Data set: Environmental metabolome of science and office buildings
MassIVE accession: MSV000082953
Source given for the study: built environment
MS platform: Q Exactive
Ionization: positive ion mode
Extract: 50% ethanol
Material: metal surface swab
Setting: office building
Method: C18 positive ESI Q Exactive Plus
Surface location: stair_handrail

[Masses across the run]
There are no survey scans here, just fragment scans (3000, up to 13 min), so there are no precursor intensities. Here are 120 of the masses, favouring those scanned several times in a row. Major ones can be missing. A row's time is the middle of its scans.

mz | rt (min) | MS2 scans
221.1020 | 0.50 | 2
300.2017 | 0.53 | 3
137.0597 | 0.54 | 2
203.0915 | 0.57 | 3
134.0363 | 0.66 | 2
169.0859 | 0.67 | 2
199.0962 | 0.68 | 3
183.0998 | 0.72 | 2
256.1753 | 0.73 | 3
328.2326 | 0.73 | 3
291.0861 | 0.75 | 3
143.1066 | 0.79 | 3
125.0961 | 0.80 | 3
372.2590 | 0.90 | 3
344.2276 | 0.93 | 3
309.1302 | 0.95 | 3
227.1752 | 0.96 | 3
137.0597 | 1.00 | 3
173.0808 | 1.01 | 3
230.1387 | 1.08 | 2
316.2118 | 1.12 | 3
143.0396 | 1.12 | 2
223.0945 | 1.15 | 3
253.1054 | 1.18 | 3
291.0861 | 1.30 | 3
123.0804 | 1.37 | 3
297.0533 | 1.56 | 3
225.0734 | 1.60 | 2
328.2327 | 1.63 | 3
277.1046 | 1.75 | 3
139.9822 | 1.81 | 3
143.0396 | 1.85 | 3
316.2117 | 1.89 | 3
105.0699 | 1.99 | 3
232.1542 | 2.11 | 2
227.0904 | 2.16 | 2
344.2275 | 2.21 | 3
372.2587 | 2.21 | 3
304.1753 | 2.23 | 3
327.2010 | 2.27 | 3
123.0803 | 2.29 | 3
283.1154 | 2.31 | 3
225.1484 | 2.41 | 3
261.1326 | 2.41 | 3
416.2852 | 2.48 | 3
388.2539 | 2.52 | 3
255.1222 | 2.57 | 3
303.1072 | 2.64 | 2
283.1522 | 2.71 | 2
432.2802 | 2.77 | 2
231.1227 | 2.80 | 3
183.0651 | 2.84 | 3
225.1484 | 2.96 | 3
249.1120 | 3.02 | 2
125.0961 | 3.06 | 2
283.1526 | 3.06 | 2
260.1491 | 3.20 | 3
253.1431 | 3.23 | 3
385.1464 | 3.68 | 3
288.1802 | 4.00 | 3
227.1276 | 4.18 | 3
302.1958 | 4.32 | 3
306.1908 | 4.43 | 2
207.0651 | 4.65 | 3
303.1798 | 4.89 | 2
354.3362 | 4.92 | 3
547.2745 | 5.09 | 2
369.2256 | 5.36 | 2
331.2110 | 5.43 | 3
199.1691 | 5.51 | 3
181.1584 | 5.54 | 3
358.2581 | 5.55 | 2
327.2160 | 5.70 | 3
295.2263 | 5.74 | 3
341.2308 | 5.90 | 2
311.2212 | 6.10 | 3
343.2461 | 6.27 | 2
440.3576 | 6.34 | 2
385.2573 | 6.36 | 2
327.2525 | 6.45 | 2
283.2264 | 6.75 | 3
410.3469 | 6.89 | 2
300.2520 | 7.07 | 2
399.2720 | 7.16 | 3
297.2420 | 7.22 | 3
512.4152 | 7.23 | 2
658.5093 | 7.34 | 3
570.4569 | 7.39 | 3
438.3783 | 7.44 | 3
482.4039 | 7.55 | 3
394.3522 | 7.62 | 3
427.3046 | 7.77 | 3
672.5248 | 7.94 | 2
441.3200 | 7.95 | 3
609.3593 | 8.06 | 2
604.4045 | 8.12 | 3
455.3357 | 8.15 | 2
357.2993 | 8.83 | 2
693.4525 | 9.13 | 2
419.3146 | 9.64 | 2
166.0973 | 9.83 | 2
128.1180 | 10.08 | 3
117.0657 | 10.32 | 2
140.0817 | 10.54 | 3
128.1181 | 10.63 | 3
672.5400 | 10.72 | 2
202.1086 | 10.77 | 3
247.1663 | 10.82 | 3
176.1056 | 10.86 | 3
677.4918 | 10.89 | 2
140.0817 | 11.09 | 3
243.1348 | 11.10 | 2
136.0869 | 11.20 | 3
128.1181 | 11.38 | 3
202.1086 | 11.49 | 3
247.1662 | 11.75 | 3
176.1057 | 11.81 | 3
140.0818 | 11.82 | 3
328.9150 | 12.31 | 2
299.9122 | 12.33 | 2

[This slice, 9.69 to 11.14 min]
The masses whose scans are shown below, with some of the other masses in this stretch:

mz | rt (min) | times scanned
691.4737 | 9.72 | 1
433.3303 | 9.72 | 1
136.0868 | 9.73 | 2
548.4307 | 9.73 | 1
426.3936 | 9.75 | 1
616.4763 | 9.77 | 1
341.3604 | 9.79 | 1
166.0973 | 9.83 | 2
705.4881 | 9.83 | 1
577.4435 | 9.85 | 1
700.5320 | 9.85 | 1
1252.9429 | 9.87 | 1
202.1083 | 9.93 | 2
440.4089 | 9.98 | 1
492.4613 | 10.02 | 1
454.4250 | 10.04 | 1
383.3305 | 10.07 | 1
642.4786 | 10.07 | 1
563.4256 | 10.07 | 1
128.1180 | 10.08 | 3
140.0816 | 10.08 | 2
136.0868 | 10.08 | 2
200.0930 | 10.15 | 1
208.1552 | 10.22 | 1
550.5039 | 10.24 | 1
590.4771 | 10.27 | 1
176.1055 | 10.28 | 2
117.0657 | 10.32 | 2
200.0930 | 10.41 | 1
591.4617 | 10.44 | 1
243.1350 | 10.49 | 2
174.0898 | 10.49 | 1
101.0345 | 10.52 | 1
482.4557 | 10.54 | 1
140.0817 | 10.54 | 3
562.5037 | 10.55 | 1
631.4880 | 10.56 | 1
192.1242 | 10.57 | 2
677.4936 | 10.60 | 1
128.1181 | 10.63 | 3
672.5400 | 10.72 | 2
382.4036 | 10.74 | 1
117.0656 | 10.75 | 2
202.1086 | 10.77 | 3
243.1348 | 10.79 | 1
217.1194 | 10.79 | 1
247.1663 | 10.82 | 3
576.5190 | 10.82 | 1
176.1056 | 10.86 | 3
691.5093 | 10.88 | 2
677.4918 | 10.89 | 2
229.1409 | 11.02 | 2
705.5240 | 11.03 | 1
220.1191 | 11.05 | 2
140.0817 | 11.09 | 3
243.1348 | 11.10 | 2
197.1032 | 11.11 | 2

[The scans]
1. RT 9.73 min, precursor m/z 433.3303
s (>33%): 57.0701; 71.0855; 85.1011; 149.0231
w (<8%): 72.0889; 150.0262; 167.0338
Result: Ion C27H45O4+, likely [M+H]+ of C27H44O4; structure open. (p = 0.92). Class: Benzene and substituted derivatives.
Structure candidates for C27H44O4 [M+H]+, most likely first:
- CC(C)CCCCCCCOC(=O)c1ccccc1C(=O)OCCCCCCC(C)C (0.14)
- 2-O-decyl 1-O-nonyl benzene-1,2-dicarboxylate, CCCCCCCCCCOC(=O)c1ccccc1C(=O)OCCCCCCCCC (0.09)
- not listed (0.77)
Peaks:
- 149.0231 = C8H5O3+
- 85.1011 = C6H13+
- 71.0855 = C5H11+
- 57.0701 = C4H9+

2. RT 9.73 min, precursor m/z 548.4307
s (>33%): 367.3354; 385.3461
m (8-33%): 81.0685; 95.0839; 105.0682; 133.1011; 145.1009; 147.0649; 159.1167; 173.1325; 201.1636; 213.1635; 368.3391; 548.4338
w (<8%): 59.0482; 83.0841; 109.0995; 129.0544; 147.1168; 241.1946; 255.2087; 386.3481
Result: Best ion formula, uncertain: C33H58NO5+. (p = 0.84). Class: Steroids and steroid derivatives.
Peaks:
- 548.4338 = precursor
- 385.3461 = C27H45O+
- 367.3354 = C27H43+
- 241.1946 = C18H25+
- 213.1635 = C16H21+
- 201.1636 = C15H21+
- 173.1325 = C13H17+
- 159.1167 = C12H15+
- 147.1168 = C11H15+
- 147.0649 = C6H11O4+
- 145.1009 = C11H13+
- 133.1011 = C10H13+
- 129.0544 = C6H9O3+
- 59.0482 = C3H7O+

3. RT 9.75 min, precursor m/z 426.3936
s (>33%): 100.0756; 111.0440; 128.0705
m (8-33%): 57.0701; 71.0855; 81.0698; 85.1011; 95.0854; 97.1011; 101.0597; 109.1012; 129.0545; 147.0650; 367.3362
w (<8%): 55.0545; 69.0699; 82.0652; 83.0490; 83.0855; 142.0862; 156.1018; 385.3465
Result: Best ion formula, uncertain: C26H52NO3+. (p = 0.87).
Peaks:
- 156.1018 = C8H14NO2+
- 142.0862 = C7H12NO2+
- 129.0545 = C6H9O3+
- 128.0705 = C6H10NO2+
- 111.0440 = C6H7O2+
- 109.1012 = C8H13+
- 101.0597 = C5H9O2+
- 100.0756 = C5H10NO+
- 97.1011 = C7H13+
- 95.0854 = C7H11+
- 85.1011 = C6H13+
- 83.0855 = C6H11+
- 83.0490 = C5H7O+
- 82.0652 = C5H8N+
- 81.0698 = C6H9+
- 71.0855 = C5H11+
- 69.0699 = C5H9+
- 57.0701 = C4H9+
- 55.0545 = C4H7+

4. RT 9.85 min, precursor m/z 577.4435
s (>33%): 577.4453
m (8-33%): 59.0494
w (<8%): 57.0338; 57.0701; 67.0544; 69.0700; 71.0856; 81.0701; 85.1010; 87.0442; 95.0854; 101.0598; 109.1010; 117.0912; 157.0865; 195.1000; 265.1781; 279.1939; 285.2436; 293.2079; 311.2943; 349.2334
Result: Best ion formula, uncertain: C33H62NaO6+. (p = 0.52).
Peaks:
- 577.4453 = precursor
- 349.2334 = C19H34NaO4+
- 311.2943 = C20H39O2+
- 293.2079 = C16H30NaO3+
- 279.1939 = C15H28NaO3+
- 265.1781 = C14H26NaO3+
- 195.1000 = C9H16NaO3+
- 157.0865 = C8H13O3+
- 117.0912 = C6H13O2+
- 109.1010 = C8H13+
- 101.0598 = C5H9O2+
- 95.0854 = C7H11+
- 87.0442 = C4H7O2+
- 85.1010 = C6H13+
- 81.0701 = C6H9+
- 71.0856 = C5H11+
- 69.0700 = C5H9+
- 67.0544 = C5H7+
- 59.0494 = C3H7O+
- 57.0701 = C4H9+
- 57.0338 = C3H5O+

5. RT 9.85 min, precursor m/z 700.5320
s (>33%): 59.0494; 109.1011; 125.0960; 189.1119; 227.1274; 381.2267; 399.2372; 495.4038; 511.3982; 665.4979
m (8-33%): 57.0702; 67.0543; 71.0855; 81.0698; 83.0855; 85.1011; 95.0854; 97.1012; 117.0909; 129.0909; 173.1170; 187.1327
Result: Best ion formula, uncertain: C39H74NO9+.
Peaks:
- 665.4979 = C39H69O8+
- 511.3982 = C30H55O6+
- 495.4038 = C30H55O5+
- 399.2372 = C21H35O7+
- 381.2267 = C21H33O6+
- 227.1274 = C12H19O4+
- 189.1119 = C9H17O4+
- 187.1327 = C10H19O3+
- 173.1170 = C9H17O3+
- 129.0909 = C7H13O2+
- 125.0960 = C8H13O+
- 117.0909 = C6H13O2+
- 109.1011 = C8H13+
- 97.1012 = C7H13+
- 95.0854 = C7H11+
- 85.1011 = C6H13+
- 83.0855 = C6H11+
- 81.0698 = C6H9+
- 71.0855 = C5H11+
- 67.0543 = C5H7+
- 59.0494 = C3H7O+
- 57.0702 = C4H9+

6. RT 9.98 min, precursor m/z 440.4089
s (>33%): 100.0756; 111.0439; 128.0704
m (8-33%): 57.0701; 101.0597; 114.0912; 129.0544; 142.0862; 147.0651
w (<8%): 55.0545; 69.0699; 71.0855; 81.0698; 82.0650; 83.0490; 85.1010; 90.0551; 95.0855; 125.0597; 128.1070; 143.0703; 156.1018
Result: Ion C27H54NO3+, likely [M+H]+ of C27H53NO3; structure open. (p = 0.75).
Peaks:
- 156.1018 = C8H14NO2+
- 142.0862 = C7H12NO2+
- 129.0544 = C6H9O3+
- 128.1070 = C7H14NO+
- 128.0704 = C6H10NO2+
- 114.0912 = C6H12NO+
- 111.0439 = C6H7O2+
- 101.0597 = C5H9O2+
- 100.0756 = C5H10NO+
- 95.0855 = C7H11+
- 85.1010 = C6H13+
- 83.0490 = C5H7O+
- 82.0650 = C5H8N+
- 71.0855 = C5H11+
- 57.0701 = C4H9+
- 55.0545 = C4H7+

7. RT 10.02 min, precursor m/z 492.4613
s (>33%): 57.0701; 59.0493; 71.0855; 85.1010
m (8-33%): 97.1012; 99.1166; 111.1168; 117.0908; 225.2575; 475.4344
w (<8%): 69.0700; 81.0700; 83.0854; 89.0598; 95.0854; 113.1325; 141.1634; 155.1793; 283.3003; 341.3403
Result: Precursor loses NH3 to 475.4344. Small ions: 117.0908 C6H13O2+, 113.1325 C8H17+, 111.1168 C8H15+, 99.1166 C7H15+, 97.1012 C7H13+, 89.0598 C4H9O2+, 85.1010 C6H13+, 83.0854 C6H11+, 71.0855 C5H11+, 69.0700 C5H9+, 59.0493 C3H7O+, 57.0701 C4H9+.

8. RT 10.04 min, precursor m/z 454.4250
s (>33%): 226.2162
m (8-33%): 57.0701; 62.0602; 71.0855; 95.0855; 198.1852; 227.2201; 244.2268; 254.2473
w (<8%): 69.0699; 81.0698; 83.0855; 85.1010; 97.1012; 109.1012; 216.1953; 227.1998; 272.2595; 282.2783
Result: Ion C28H56NO3+, likely [M+H]+ of C28H55NO3; structure open. (p = 0.96).
Structure candidates for C28H55NO3 [M+H]+, most likely first:
- N-dodecanoyl-N-(2-hydroxyethyl)tetradecanamide, CCCCCCCCCCCCCC(=O)N(CCO)C(=O)CCCCCCCCCCC (0.11)
- not listed (0.89)
Peaks:
- 282.2783 = C18H36NO+
- 254.2473 = C16H32NO+
- 244.2268 = C14H30NO2+
- 226.2162 = C14H28NO+
- 216.1953 = C12H26NO2+
- 198.1852 = C12H24NO+
- 109.1012 = C8H13+
- 97.1012 = C7H13+
- 95.0855 = C7H11+
- 85.1010 = C6H13+
- 83.0855 = C6H11+
- 81.0698 = C6H9+
- 71.0855 = C5H11+
- 62.0602 = C2H8NO+
- 57.0701 = C4H9+

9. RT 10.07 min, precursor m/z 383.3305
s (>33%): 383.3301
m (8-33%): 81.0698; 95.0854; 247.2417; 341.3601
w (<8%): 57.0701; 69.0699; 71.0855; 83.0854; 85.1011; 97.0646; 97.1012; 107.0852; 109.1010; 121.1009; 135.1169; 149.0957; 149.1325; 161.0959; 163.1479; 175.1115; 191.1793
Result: Tentatively Cholest-4,6-Dien-3-One, CC(C)CCCC(C)C1CCC2C3C=CC4=CC(=O)CCC4(C)C3CCC12C (C27H42O, [M+H]+). (p = 0.65). Class: Steroids and steroid derivatives.
Structure candidates for C27H42O [M+H]+, most likely first:
- Cholest-4,6-Dien-3-One, CC(C)CCCC(C)C1CCC2C3C=CC4=CC(=O)CCC4(C)C3CCC12C (0.65)
- 3,5-cholestadien-7-one, CC(C)CCCC(C)C1CCC2C3C(=O)C=C4C=CCCC4(C)C3CCC12C (0.07)
- not listed (0.28)
Peaks:
- 383.3301 = precursor
- 247.2417 = C18H31+
- 191.1793 = C14H23+
- 175.1115 = C12H15O+
- 163.1479 = C12H19+
- 161.0959 = C11H13O+
- 149.1325 = C11H17+
- 149.0957 = C10H13O+
- 135.1169 = C10H15+
- 121.1009 = C9H13+
- 109.1010 = C8H13+
- 107.0852 = C8H11+
- 97.1012 = C7H13+
- 97.0646 = C6H9O+
- 95.0854 = C7H11+
- 85.1011 = C6H13+
- 83.0854 = C6H11+
- 81.0698 = C6H9+
- 71.0855 = C5H11+
- 69.0699 = C5H9+
- 57.0701 = C4H9+

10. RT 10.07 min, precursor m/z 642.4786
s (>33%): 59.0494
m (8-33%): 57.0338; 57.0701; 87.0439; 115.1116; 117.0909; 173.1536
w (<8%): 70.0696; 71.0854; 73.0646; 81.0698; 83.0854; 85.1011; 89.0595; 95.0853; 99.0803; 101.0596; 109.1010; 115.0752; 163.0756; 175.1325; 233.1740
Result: Ion C32H68NO11+, likely [M+NH4]+ of C32H64O11; structure open. (p = 0.78).
Peaks:
- 233.1740 = C12H25O4+
- 175.1325 = C9H19O3+
- 173.1536 = C10H21O2+
- 163.0756 = C10H11O2+
- 117.0909 = C6H13O2+
- 115.1116 = C7H15O+
- 115.0752 = C6H11O2+
- 109.1010 = C8H13+
- 101.0596 = C5H9O2+
- 99.0803 = C6H11O+
- 95.0853 = C7H11+
- 89.0595 = C4H9O2+
- 87.0439 = C4H7O2+
- 85.1011 = C6H13+
- 81.0698 = C6H9+
- 71.0854 = C5H11+
- 59.0494 = C3H7O+
- 57.0701 = C4H9+
- 57.0338 = C3H5O+

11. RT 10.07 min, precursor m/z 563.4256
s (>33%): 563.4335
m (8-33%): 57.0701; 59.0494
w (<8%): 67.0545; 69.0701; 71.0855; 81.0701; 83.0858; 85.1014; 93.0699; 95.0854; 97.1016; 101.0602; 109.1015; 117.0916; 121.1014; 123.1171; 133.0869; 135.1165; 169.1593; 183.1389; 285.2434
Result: Small ions: 135.1165 C10H15+, 123.1171 C9H15+, 121.1014 C9H13+, 109.1015 C8H13+, 101.0602 C5H9O2+, 97.1016 C7H13+, 95.0854 C7H11+, 93.0699 C7H9+, 85.1014 C6H13+, 83.0858 C6H11+, 81.0701 C6H9+, 71.0855 C5H11+, 69.0701 C5H9+, 67.0545 C5H7+, 59.0494 C3H7O+, 57.0701 C4H9+. Candidate ion formulas, none certain: C41H55O+, score 0.35.

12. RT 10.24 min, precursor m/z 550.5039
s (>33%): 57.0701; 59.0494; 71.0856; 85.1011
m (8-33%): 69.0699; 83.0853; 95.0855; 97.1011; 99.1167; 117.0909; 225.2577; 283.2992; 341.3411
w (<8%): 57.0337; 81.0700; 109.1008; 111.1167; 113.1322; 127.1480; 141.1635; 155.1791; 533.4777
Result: Small ions: 155.1791 C11H23+, 141.1635 C10H21+, 127.1480 C9H19+, 117.0909 C6H13O2+, 113.1322 C8H17+, 111.1167 C8H15+, 99.1167 C7H15+, 97.1011 C7H13+, 95.0855 C7H11+, 85.1011 C6H13+, 83.0853 C6H11+, 81.0700 C6H9+, 71.0856 C5H11+, 69.0699 C5H9+, 59.0494 C3H7O+, 57.0701 C4H9+, 57.0337 C3H5O+.

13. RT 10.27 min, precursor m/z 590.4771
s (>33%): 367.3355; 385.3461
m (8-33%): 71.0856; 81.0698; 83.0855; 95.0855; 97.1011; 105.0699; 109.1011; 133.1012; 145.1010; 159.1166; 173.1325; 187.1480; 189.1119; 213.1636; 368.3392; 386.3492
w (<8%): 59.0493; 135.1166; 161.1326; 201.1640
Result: Candidate ion formulas, none certain: C36H64NO5+, score 0.86. The first would be C36H60O5 as [M+NH4]+. Under C36H64NO5+: peaks explained: 385.3461 C27H45O+, 367.3355 C27H43+, 213.1636 C16H21+, 201.1640 C15H21+, 189.1119 C9H17O4+, 187.1480 C14H19+, 173.1325 C13H17+, 161.1326 C12H17+, 159.1166 C12H15+, 145.1010 C11H13+, 135.1166 C10H15+, 133.1012 C10H13+, 109.1011 C8H13+, 105.0699 C8H9+, 97.1011 C7H13+, 95.0855 C7H11+, 83.0855 C6H11+, 81.0698 C6H9+, 71.0856 C5H11+, 59.0493 C3H7O+.

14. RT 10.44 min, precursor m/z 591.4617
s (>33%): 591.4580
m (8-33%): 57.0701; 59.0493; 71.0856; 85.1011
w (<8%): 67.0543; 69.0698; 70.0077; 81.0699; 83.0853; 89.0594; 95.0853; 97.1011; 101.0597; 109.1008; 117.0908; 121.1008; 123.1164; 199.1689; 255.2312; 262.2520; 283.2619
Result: Best ion formula, uncertain: C36H63O6+. (p = 0.85).
Peaks:
- 591.4580 = precursor
- 283.2619 = C18H35O2+
- 255.2312 = C16H31O2+
- 199.1689 = C12H23O2+
- 123.1164 = C9H15+
- 121.1008 = C9H13+
- 117.0908 = C6H13O2+
- 109.1008 = C8H13+
- 101.0597 = C5H9O2+
- 97.1011 = C7H13+
- 95.0853 = C7H11+
- 85.1011 = C6H13+
- 83.0853 = C6H11+
- 81.0699 = C6H9+
- 71.0856 = C5H11+
- 69.0698 = C5H9+
- 67.0543 = C5H7+
- 59.0493 = C3H7O+
- 57.0701 = C4H9+

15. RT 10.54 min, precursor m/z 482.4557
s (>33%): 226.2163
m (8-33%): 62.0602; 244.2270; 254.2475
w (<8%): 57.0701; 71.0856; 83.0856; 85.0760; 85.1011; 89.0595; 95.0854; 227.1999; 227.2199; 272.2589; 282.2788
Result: Ion C30H60NO3+, likely [M+H]+ of C30H59NO3; structure open. (p = 0.95). Class: Fatty Acyls.
Structure candidates for C30H59NO3 [M+H]+, most likely first:
- CCCCCCCCCCCCCCCC(=O)OCCNC(=O)CCCCCCCCCCC (in silico) (0.16)
- not listed (0.84)
Peaks:
- 282.2788 = C18H36NO+
- 254.2475 = C16H32NO+
- 244.2270 = C14H30NO2+
- 226.2163 = C14H28NO+
- 71.0856 = C5H11+
- 62.0602 = C2H8NO+
- 57.0701 = C4H9+

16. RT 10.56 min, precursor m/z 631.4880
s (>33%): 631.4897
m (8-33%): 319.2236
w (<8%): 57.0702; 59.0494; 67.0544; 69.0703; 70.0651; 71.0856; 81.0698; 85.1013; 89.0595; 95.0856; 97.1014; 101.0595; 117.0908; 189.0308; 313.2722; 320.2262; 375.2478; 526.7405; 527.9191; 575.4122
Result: Best ion formula, uncertain: C37H68NaO6+.
Peaks:
- 631.4897 = precursor
- 319.2236 = C18H32NaO3+
- 313.2722 = C19H37O3+
- 117.0908 = C6H13O2+
- 95.0856 = C7H11+
- 85.1013 = C6H13+
- 71.0856 = C5H11+
- 59.0494 = C3H7O+
- 57.0702 = C4H9+

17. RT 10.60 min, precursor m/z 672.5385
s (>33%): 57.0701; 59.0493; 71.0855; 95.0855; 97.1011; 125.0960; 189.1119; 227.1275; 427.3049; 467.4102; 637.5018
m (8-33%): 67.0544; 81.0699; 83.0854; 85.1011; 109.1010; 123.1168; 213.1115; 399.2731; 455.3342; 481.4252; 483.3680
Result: Best ion formula, uncertain: C38H74NO8+.
Peaks:
- 637.5018 = C38H69O7+
- 483.3680 = C28H51O6+
- 481.4252 = C30H57O4+
- 467.4102 = C29H55O4+
- 427.3049 = C24H43O6+
- 399.2731 = C22H39O6+
- 227.1275 = C12H19O4+
- 213.1115 = C11H17O4+
- 189.1119 = C9H17O4+
- 125.0960 = C8H13O+
- 123.1168 = C9H15+
- 109.1010 = C8H13+
- 97.1011 = C7H13+
- 95.0855 = C7H11+
- 85.1011 = C6H13+
- 83.0854 = C6H11+
- 81.0699 = C6H9+
- 71.0855 = C5H11+
- 67.0544 = C5H7+
- 59.0493 = C3H7O+
- 57.0701 = C4H9+

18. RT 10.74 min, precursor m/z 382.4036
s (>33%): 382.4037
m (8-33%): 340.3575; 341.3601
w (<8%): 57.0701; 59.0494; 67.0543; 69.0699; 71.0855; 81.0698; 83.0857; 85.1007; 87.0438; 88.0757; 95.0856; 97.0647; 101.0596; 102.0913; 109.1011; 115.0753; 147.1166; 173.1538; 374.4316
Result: Best ion formula, uncertain: C25H52NO+. (p = 0.81).
Peaks:
- 382.4037 = precursor
- 340.3575 = C22H46NO+
- 109.1011 = C8H13+
- 102.0913 = C5H12NO+
- 97.0647 = C6H9O+
- 95.0856 = C7H11+
- 88.0757 = C4H10NO+
- 85.1007 = C6H13+
- 83.0857 = C6H11+
- 81.0698 = C6H9+
- 71.0855 = C5H11+
- 69.0699 = C5H9+
- 67.0543 = C5H7+
- 59.0494 = C3H7O+
- 57.0701 = C4H9+

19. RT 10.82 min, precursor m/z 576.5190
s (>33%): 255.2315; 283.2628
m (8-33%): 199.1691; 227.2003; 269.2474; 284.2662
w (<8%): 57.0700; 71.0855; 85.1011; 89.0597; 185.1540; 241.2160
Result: Candidate ion formulas, none certain: C33H70NO6+, score 0.75. The first would be C33H66O6 as [M+NH4]+. Under C33H70NO6+: assigned ions: 283.2628 C18H35O2+, 269.2474 C17H33O2+, 255.2315 C16H31O2+, 241.2160 C15H29O2+, 227.2003 C14H27O2+, 199.1691 C12H23O2+, 85.1011 C6H13+, 71.0855 C5H11+, 57.0700 C4H9+.

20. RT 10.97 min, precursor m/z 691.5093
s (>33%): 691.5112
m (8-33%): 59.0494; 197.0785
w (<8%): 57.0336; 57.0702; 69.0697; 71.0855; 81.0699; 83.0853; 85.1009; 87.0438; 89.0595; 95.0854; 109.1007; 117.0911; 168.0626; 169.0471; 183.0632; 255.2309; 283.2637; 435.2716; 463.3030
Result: Small ions: 117.0911 C6H13O2+, 109.1007 C8H13+, 95.0854 C7H11+, 89.0595 C4H9O2+, 87.0438 C4H7O2+, 85.1009 C6H13+, 83.0853 C6H11+, 81.0699 C6H9+, 71.0855 C5H11+, 69.0697 C5H9+, 59.0494 C3H7O+, 57.0702 C4H9+, 57.0336 C3H5O+. Candidate ion formulas, none certain: C39H72NaO8+, score 0.10.

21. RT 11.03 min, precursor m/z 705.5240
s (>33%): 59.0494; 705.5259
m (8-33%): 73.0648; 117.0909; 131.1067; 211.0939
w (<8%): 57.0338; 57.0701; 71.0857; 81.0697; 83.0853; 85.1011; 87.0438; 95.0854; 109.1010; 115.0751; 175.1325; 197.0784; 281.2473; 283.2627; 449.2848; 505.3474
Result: Small ions: 131.1067 C7H15O2+, 117.0909 C6H13O2+, 115.0751 C6H11O2+, 109.1010 C8H13+, 95.0854 C7H11+, 87.0438 C4H7O2+, 85.1011 C6H13+, 83.0853 C6H11+, 81.0697 C6H9+, 73.0648 C4H9O+, 71.0857 C5H11+, 59.0494 C3H7O+, 57.0701 C4H9+, 57.0338 C3H5O+.

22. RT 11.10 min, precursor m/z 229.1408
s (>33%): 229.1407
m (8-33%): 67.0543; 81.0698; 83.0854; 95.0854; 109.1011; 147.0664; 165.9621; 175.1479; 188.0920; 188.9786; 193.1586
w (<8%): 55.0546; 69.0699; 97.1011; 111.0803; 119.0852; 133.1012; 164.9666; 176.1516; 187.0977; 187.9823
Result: Unassigned.

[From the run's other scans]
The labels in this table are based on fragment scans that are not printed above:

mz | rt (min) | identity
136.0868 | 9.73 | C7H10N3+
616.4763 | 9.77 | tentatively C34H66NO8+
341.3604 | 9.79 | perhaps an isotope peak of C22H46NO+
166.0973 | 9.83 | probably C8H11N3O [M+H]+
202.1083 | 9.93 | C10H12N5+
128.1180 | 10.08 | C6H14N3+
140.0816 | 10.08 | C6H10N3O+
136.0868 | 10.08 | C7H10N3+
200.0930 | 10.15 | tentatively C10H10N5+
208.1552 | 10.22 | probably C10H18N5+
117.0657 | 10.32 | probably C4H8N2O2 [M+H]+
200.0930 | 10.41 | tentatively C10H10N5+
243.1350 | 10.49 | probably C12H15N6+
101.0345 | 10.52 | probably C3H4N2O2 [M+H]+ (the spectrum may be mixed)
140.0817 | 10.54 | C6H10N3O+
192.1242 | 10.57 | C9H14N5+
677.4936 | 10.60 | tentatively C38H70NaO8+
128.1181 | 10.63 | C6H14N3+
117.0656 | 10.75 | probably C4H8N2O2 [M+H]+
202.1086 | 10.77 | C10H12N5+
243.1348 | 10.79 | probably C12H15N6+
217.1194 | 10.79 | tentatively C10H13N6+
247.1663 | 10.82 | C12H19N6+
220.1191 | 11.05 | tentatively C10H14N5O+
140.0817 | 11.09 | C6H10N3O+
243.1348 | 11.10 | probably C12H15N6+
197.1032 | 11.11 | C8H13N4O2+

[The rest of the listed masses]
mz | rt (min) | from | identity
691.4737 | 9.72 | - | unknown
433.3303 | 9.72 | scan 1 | probably C27H44O4 [M+H]+
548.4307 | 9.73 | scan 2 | tentatively C33H58NO5+
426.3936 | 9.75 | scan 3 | tentatively C26H52NO3+
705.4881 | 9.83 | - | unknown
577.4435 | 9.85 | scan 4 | tentatively C33H62NaO6+
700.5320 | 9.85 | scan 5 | tentatively C39H74NO9+
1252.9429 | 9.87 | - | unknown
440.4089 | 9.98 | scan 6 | probably C27H53NO3 [M+H]+
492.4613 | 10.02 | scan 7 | unknown
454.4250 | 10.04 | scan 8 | probably C28H55NO3 [M+H]+
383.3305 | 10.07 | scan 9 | tentatively Cholest-4,6-Dien-3-One, C27H42O [M+H]+
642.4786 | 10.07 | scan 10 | probably C32H64O11 [M+NH4]+
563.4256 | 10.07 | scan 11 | unknown
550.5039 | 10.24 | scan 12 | unknown
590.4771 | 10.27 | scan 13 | unknown
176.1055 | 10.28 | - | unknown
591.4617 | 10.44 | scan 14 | tentatively C36H63O6+
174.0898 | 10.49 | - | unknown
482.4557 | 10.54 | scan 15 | probably C30H59NO3 [M+H]+
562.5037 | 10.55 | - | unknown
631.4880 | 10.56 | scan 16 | tentatively C37H68NaO6+
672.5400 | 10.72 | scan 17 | tentatively C38H74NO8+
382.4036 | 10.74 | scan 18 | tentatively C25H52NO+
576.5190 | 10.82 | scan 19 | unknown
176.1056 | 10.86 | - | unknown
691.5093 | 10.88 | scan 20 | unknown
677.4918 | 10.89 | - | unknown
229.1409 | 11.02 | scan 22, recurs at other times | unknown (perhaps background, or a peak's tail)
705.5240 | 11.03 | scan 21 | unknown